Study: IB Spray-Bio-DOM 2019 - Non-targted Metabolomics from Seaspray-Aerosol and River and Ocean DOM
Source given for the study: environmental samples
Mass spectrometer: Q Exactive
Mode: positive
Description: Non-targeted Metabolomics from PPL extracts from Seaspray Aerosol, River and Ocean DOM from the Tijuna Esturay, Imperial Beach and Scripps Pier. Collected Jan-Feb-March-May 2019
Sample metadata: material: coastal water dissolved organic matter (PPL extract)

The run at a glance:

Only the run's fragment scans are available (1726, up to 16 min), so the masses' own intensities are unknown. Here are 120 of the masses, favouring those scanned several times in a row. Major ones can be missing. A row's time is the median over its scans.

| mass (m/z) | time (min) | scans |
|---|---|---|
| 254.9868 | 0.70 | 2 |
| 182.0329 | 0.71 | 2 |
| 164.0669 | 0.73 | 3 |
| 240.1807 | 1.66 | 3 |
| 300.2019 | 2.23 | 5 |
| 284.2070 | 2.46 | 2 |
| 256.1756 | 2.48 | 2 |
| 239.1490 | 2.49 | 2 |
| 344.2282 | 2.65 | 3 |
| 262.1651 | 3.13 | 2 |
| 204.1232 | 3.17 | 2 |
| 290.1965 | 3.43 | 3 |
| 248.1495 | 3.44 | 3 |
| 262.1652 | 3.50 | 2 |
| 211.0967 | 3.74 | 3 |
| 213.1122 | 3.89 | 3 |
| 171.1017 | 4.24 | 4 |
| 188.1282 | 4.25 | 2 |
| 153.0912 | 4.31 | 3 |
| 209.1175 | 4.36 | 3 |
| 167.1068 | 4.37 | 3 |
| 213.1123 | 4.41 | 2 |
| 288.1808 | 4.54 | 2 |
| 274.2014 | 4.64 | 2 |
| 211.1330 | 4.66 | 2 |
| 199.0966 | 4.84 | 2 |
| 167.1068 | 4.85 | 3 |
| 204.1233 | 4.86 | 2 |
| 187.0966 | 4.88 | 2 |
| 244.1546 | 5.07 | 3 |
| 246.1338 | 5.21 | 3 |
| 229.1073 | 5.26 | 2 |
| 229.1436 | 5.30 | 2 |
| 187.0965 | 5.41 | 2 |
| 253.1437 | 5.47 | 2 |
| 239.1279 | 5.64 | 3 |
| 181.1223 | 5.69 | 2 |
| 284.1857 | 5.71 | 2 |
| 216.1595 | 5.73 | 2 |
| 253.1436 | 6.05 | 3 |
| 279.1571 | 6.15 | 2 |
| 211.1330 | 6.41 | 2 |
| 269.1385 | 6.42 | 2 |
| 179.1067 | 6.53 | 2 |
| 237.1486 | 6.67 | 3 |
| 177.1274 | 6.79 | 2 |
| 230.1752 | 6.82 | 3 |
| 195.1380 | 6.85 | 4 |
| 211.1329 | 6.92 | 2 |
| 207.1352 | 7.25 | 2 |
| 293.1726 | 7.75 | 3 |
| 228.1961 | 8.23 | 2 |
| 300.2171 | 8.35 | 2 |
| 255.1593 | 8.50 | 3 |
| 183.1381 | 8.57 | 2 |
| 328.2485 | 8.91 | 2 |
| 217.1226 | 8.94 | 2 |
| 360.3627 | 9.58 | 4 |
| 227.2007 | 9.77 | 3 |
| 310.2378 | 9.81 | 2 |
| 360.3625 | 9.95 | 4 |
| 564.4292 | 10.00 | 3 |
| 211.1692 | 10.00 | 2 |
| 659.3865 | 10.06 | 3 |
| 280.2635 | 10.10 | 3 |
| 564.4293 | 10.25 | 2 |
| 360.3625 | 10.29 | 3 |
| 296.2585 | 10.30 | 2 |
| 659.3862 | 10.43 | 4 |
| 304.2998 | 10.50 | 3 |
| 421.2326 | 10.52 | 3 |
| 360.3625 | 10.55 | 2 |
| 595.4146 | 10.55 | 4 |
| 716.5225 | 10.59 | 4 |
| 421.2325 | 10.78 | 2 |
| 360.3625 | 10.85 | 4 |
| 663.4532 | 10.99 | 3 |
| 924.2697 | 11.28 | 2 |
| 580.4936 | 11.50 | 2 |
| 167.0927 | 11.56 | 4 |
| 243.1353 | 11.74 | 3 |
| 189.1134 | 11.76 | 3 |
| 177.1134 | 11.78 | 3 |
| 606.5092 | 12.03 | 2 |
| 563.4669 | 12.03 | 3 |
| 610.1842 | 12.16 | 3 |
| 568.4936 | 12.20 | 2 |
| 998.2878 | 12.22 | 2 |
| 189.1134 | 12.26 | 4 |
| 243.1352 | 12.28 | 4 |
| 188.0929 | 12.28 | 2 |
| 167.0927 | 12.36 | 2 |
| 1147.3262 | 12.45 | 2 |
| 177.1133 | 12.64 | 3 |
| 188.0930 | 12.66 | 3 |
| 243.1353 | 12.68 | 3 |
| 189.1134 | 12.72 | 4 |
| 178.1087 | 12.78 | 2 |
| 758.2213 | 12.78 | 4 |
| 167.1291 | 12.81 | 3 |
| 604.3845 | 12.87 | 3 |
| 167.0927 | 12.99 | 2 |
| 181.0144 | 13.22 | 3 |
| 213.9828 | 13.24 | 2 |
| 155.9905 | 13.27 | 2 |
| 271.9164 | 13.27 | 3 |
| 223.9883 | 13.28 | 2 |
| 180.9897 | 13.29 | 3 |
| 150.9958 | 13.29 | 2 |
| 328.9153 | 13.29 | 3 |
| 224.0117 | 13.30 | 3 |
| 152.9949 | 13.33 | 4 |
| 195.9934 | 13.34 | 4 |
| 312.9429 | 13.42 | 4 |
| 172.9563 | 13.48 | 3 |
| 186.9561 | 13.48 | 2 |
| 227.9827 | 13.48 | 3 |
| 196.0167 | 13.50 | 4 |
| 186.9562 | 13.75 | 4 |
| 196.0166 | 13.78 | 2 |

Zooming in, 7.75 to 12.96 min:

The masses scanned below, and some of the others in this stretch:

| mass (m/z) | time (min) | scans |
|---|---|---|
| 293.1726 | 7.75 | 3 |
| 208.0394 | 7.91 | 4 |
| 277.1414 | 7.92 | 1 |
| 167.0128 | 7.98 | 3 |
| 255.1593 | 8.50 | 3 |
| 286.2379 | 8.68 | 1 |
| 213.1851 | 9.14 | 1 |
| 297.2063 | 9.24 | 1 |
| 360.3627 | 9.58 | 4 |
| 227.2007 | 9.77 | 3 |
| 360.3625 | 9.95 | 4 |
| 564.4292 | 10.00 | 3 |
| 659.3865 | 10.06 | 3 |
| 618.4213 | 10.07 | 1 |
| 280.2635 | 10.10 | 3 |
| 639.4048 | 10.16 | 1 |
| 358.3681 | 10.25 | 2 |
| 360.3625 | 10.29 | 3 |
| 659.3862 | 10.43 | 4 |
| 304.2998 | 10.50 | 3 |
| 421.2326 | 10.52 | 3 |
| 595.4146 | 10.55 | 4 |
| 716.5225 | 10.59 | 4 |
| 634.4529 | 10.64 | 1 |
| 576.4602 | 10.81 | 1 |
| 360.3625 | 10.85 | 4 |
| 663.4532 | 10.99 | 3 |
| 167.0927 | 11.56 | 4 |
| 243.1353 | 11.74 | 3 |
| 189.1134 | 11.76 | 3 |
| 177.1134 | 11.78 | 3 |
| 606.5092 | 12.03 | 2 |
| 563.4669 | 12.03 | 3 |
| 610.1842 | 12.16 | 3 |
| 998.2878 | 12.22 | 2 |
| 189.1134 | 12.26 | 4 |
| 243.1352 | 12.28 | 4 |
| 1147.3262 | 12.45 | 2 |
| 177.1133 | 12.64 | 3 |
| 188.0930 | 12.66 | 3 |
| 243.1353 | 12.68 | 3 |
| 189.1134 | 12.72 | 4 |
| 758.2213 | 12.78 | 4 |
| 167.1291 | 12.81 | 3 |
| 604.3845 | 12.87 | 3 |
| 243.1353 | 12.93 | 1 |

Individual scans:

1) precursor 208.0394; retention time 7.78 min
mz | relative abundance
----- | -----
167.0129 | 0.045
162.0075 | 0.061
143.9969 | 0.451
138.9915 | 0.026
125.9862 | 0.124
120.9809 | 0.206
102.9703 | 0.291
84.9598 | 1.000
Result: Reads as calcium adduct ion (CaC7H10N3O2+). Estimated probability 0.80.

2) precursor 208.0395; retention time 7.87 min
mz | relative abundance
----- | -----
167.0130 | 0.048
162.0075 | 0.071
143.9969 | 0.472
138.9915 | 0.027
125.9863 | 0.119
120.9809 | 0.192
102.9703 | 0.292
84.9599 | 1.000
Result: Reads as calcium adduct ion (CaC7H10N3O2+). Estimated probability 0.80.

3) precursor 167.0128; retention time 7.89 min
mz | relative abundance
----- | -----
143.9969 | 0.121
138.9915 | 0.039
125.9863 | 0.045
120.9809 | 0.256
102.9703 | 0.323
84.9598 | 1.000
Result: Reads as inorganic or metal-containing ion. Estimated probability 0.80.

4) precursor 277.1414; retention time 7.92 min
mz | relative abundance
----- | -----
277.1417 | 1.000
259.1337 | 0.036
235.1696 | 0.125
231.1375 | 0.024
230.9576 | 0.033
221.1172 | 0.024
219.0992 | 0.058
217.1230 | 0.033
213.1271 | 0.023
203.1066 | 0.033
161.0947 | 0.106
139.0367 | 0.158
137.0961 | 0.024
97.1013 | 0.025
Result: Composition C14H22NaO4+; not identified further. This ion alone may not settle the call. Estimated probability 0.92.
Peaks: m/z 277.1417 precursor | m/z 221.1172 C13H17O3+ | m/z 219.0992 C11H16NaO3+ (C3H6O lost) | m/z 217.1230 C14H17O2+ | m/z 203.1066 C13H15O2+ | m/z 161.0947 C9H14NaO+ (C5H8O3 lost) | m/z 139.0367 C5H8NaO3+ (C9H14O lost) | m/z 137.0961 C9H13O+ (C5H9NaO3 lost) | m/z 97.1013 C7H13+ (C7H9NaO4 lost)

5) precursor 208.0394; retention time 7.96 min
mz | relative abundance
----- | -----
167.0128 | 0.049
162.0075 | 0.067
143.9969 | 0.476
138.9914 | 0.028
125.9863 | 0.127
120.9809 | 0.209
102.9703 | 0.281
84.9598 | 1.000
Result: Reads as calcium adduct ion (CaC7H10N3O2+). Estimated probability 0.80.

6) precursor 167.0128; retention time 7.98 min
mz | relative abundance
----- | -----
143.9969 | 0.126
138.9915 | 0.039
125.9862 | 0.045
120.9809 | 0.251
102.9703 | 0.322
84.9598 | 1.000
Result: Reads as inorganic or metal-containing ion. Estimated probability 0.80.

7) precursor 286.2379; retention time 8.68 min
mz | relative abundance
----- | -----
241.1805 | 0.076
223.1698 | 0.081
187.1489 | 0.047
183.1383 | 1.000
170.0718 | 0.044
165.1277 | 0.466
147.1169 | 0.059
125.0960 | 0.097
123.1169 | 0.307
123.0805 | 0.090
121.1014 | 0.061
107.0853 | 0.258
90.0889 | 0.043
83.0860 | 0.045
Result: Likely formula C16H28O3 ([M+NH4]+, ion C16H32NO3+). Estimated probability 0.73.
Peaks: m/z 241.1805 C14H25O3+ (C2H7N lost) | m/z 223.1698 C14H23O2+ | m/z 187.1489 C14H19+ | m/z 183.1383 C11H19O2+ (C5H13NO lost) | m/z 147.1169 C11H15+ | m/z 125.0960 C8H13O+ (C8H19NO2 lost) | m/z 123.1169 C9H15+ (C7H17NO3 lost) | m/z 123.0805 C8H11O+ | m/z 121.1014 C9H13+ | m/z 107.0853 C8H11+ | m/z 83.0860 C6H11+

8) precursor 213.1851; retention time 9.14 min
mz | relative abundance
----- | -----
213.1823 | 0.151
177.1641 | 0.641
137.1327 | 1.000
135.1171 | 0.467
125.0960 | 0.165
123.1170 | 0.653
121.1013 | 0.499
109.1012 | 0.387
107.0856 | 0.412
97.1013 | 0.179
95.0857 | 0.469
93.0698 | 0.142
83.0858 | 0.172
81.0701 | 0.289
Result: Likely formula C13H24O2 ([M+H]+, ion C13H25O2+). Estimated probability 0.89.
Peaks: m/z 177.1641 C13H21+ (2 H2O lost) | m/z 137.1327 C10H17+ (C3H8O2 lost) | m/z 135.1171 C10H15+ | m/z 125.0960 C8H13O+ (C5H12O lost) | m/z 123.1170 C9H15+ (C4H10O2 lost) | m/z 109.1012 C8H13+ (C5H12O2 lost) | m/z 107.0856 C8H11+ | m/z 97.1013 C7H13+ (C6H12O2 lost) | m/z 95.0857 C7H11+ (C6H14O2 lost) | m/z 93.0698 C7H9+ | m/z 83.0858 C6H11+ (C7H14O2 lost) | m/z 81.0701 C6H9+ (C7H16O2 lost)

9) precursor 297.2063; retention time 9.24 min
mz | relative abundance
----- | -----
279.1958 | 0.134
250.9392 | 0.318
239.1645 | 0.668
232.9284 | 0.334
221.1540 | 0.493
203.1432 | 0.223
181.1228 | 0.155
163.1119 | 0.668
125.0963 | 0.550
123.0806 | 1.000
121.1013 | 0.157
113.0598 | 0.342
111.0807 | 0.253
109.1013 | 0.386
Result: Tentative composition C17H29O4+. Estimated probability 0.79.
Peaks: m/z 279.1958 C17H27O3+ (H2O lost) | m/z 239.1645 C14H23O3+ (C3H6O lost) | m/z 221.1540 C14H21O2+ (C3H8O2 lost) | m/z 203.1432 C14H19O+ | m/z 181.1228 C11H17O2+ (C6H12O2 lost) | m/z 163.1119 C11H15O+ (C6H14O3 lost) | m/z 125.0963 C8H13O+ (C9H16O3 lost) | m/z 123.0806 C8H11O+ (C9H18O3 lost) | m/z 121.1013 C9H13+ (C8H16O4 lost) | m/z 113.0598 C6H9O2+ (C11H20O2 lost) | m/z 111.0807 C7H11O+ (C10H18O3 lost) | m/z 109.1013 C8H13+ (C9H16O4 lost)

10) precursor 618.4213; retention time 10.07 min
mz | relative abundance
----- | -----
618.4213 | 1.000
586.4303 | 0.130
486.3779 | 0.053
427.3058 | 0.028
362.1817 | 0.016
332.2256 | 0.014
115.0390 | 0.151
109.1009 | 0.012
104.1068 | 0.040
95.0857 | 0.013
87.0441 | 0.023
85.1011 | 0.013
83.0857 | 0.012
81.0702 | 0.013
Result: By mass alone: 115.0390 C5H7O3+, 109.1009 C8H13+, 104.1068 C5H14NO+, 95.0857 C7H11+, 87.0441 C4H7O2+, 85.1011 C6H13+, 83.0857 C6H11+, 81.0702 C6H9+. Often a marker: 104.1068 (choline); isomers are possible. No confident formula. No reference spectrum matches.

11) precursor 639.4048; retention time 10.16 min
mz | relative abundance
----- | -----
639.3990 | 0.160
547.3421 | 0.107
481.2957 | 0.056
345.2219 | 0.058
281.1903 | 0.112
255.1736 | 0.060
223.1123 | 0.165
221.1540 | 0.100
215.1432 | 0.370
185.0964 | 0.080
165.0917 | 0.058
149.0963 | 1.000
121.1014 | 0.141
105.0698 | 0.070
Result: Tentative composition C42H55O5+. Estimated probability 0.58.
Peaks: m/z 639.3990 precursor | m/z 547.3421 C35H47O5+ (C7H8 lost) | m/z 481.2957 C30H41O5+ (C12H14 lost) | m/z 345.2219 C25H29O+ | m/z 281.1903 C20H25O+ | m/z 223.1123 C16H15O+ | m/z 221.1540 C14H21O2+ | m/z 215.1432 C15H19O+ | m/z 185.0964 C13H13O+ | m/z 165.0917 C10H13O2+ | m/z 149.0963 C10H13O+ | m/z 121.1014 C9H13+ | m/z 105.0698 C8H9+

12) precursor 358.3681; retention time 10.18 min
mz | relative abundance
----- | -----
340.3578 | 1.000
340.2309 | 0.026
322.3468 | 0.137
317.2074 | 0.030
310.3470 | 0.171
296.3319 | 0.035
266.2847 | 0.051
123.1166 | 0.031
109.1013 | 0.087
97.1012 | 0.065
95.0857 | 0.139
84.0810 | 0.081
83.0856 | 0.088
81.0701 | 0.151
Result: Likely formula C22H47NO2 ([M+H]+, ion C22H48NO2+). Estimated probability 0.96.
Peaks: m/z 340.3578 C22H46NO+ (H2O lost) | m/z 322.3468 C22H44N+ (2 H2O lost) | m/z 310.3470 C21H44N+ (CH4O2 lost) | m/z 109.1013 C8H13+ | m/z 97.1012 C7H13+ | m/z 95.0857 C7H11+ | m/z 84.0810 C5H10N+ | m/z 83.0856 C6H11+ | m/z 81.0701 C6H9+

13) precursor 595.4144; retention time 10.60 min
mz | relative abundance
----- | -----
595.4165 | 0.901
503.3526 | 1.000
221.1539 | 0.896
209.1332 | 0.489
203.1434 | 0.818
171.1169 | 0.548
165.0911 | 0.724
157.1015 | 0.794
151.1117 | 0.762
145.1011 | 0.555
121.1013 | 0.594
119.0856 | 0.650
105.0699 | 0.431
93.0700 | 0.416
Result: Formula candidates: C41H55O3+, score 0.88. Top candidate: [M+H]+ of C41H54O3. If C41H55O3+: assigned ions: 503.3526 C34H47O3+, 221.1539 C14H21O2+, 209.1332 C16H17+, 203.1434 C14H19O+, 171.1169 C13H15+, 165.0911 C10H13O2+, 157.1015 C12H13+, 151.1117 C10H15O+, 145.1011 C11H13+, 121.1013 C9H13+, 119.0856 C9H11+, 105.0699 C8H9+, 93.0700 C7H9+. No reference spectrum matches. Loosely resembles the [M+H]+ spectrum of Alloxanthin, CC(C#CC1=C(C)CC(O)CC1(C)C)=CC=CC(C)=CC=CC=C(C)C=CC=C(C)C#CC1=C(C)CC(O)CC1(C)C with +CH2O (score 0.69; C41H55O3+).

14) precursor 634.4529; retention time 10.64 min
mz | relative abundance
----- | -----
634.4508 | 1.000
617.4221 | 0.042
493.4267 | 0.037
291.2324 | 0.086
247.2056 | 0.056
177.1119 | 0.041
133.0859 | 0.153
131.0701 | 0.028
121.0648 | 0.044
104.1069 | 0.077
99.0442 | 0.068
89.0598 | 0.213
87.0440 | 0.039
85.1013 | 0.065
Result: Composition C33H64NO10+; not identified further. Estimated probability 1.00. Likely class: Phenol ethers.
Peaks: m/z 634.4508 precursor | m/z 493.4267 C31H57O4+ (C2H7NO6 lost) | m/z 291.2324 C19H31O2+ | m/z 247.2056 C17H27O+ | m/z 177.1119 C8H17O4+ | m/z 133.0859 C6H13O3+ | m/z 131.0701 C6H11O3+ | m/z 121.0648 C8H9O+ | m/z 99.0442 C5H7O2+ | m/z 89.0598 C4H9O2+ | m/z 87.0440 C4H7O2+ | m/z 85.1013 C6H13+

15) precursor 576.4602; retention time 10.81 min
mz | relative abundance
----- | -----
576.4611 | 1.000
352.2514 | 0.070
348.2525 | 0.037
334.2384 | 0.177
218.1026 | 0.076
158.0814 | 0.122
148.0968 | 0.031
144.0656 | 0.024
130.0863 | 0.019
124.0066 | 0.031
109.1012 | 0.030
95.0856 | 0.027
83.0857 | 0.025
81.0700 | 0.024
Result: Likely formula C33H63NO5 ([M+Na]+, ion C33H63NNaO5+). This ion alone may not settle the call. Estimated probability 0.93.
Peaks: m/z 576.4611 precursor | m/z 218.1026 C9H16NO5+ | m/z 158.0814 C7H12NO3+ | m/z 148.0968 C6H14NO3+ | m/z 144.0656 C6H10NO3+ | m/z 130.0863 C6H12NO2+ | m/z 109.1012 C8H13+ | m/z 95.0856 C7H11+ | m/z 83.0857 C6H11+ | m/z 81.0700 C6H9+

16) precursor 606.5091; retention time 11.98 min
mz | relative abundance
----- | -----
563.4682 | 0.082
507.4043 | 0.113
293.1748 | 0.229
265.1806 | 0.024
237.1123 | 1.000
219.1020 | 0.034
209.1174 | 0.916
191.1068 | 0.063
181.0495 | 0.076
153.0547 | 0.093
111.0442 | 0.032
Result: Tentative composition C37H68NO5+. Estimated probability 0.75.
Peaks: m/z 563.4682 C35H63O5+ (C2H5N lost) | m/z 507.4043 C31H55O5+ (C6H13N lost) | m/z 293.1748 C17H25O4+ | m/z 237.1123 C13H17O4+ | m/z 209.1174 C12H17O3+ | m/z 191.1068 C12H15O2+ | m/z 181.0495 C9H9O4+ | m/z 153.0547 C8H9O3+

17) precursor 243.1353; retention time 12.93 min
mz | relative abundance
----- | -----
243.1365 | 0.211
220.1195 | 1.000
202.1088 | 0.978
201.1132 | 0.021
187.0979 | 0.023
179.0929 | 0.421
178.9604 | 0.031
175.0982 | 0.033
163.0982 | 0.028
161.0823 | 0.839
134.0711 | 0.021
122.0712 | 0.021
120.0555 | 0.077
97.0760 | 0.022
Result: Composition C12H15N6+; not identified further. This ion alone may not settle the call. Estimated probability 0.97.
Peaks: m/z 243.1365 precursor | m/z 202.1088 C10H12N5+ (C2H3N lost) | m/z 161.0823 C8H9N4+ (C4H6N2 lost) | m/z 120.0555 C6H6N3+ (C6H9N3 lost)

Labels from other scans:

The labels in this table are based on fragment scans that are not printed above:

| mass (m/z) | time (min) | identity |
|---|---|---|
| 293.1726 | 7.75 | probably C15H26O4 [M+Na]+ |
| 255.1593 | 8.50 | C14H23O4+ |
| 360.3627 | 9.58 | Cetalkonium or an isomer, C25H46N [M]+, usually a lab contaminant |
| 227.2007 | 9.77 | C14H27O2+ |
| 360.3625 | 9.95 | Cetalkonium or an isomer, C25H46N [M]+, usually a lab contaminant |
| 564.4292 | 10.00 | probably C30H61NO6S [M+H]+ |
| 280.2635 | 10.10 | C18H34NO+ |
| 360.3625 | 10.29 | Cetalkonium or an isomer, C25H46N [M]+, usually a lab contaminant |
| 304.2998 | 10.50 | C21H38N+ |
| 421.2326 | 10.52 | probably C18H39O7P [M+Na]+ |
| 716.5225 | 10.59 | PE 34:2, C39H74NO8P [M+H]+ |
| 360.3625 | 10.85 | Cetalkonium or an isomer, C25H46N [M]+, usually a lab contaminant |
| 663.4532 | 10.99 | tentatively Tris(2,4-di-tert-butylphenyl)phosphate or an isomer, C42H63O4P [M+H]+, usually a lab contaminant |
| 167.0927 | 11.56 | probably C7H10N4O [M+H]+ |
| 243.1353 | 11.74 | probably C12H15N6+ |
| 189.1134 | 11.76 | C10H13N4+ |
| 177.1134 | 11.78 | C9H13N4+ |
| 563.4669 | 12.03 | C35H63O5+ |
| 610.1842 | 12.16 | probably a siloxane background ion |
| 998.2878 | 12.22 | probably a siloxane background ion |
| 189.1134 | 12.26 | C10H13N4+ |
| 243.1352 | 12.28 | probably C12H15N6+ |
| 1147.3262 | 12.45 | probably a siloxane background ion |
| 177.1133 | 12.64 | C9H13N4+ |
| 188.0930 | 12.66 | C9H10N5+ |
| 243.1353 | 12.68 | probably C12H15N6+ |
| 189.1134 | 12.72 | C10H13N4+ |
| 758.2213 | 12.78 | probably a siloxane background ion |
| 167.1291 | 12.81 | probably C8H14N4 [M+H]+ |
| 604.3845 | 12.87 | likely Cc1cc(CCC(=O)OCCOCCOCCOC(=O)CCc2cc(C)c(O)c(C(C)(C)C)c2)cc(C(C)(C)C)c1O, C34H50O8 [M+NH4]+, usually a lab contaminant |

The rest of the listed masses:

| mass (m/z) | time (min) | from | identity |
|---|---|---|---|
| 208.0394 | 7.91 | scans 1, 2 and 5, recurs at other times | probably a calcium adduct ion (perhaps background, or a peak's tail) |
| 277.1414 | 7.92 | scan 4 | probably C14H22NaO4+ |
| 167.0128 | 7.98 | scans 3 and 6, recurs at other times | probably an inorganic or metal-containing ion (perhaps background, or a peak's tail) |
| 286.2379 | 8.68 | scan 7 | probably C16H28O3 [M+NH4]+ |
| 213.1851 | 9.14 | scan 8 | probably C13H24O2 [M+H]+ |
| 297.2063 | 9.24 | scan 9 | tentatively C17H29O4+ |
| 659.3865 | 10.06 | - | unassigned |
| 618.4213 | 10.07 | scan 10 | unassigned |
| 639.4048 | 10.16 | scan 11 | tentatively C42H55O5+ |
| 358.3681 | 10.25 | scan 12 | probably C22H47NO2 [M+H]+ |
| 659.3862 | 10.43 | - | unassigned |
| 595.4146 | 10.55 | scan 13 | unassigned |
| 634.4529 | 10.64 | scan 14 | C33H64NO10+ |
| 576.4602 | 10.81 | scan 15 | probably C33H63NO5 [M+Na]+ |
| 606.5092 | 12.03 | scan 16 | tentatively C37H68NO5+ |
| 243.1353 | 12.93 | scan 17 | probably C12H15N6+ |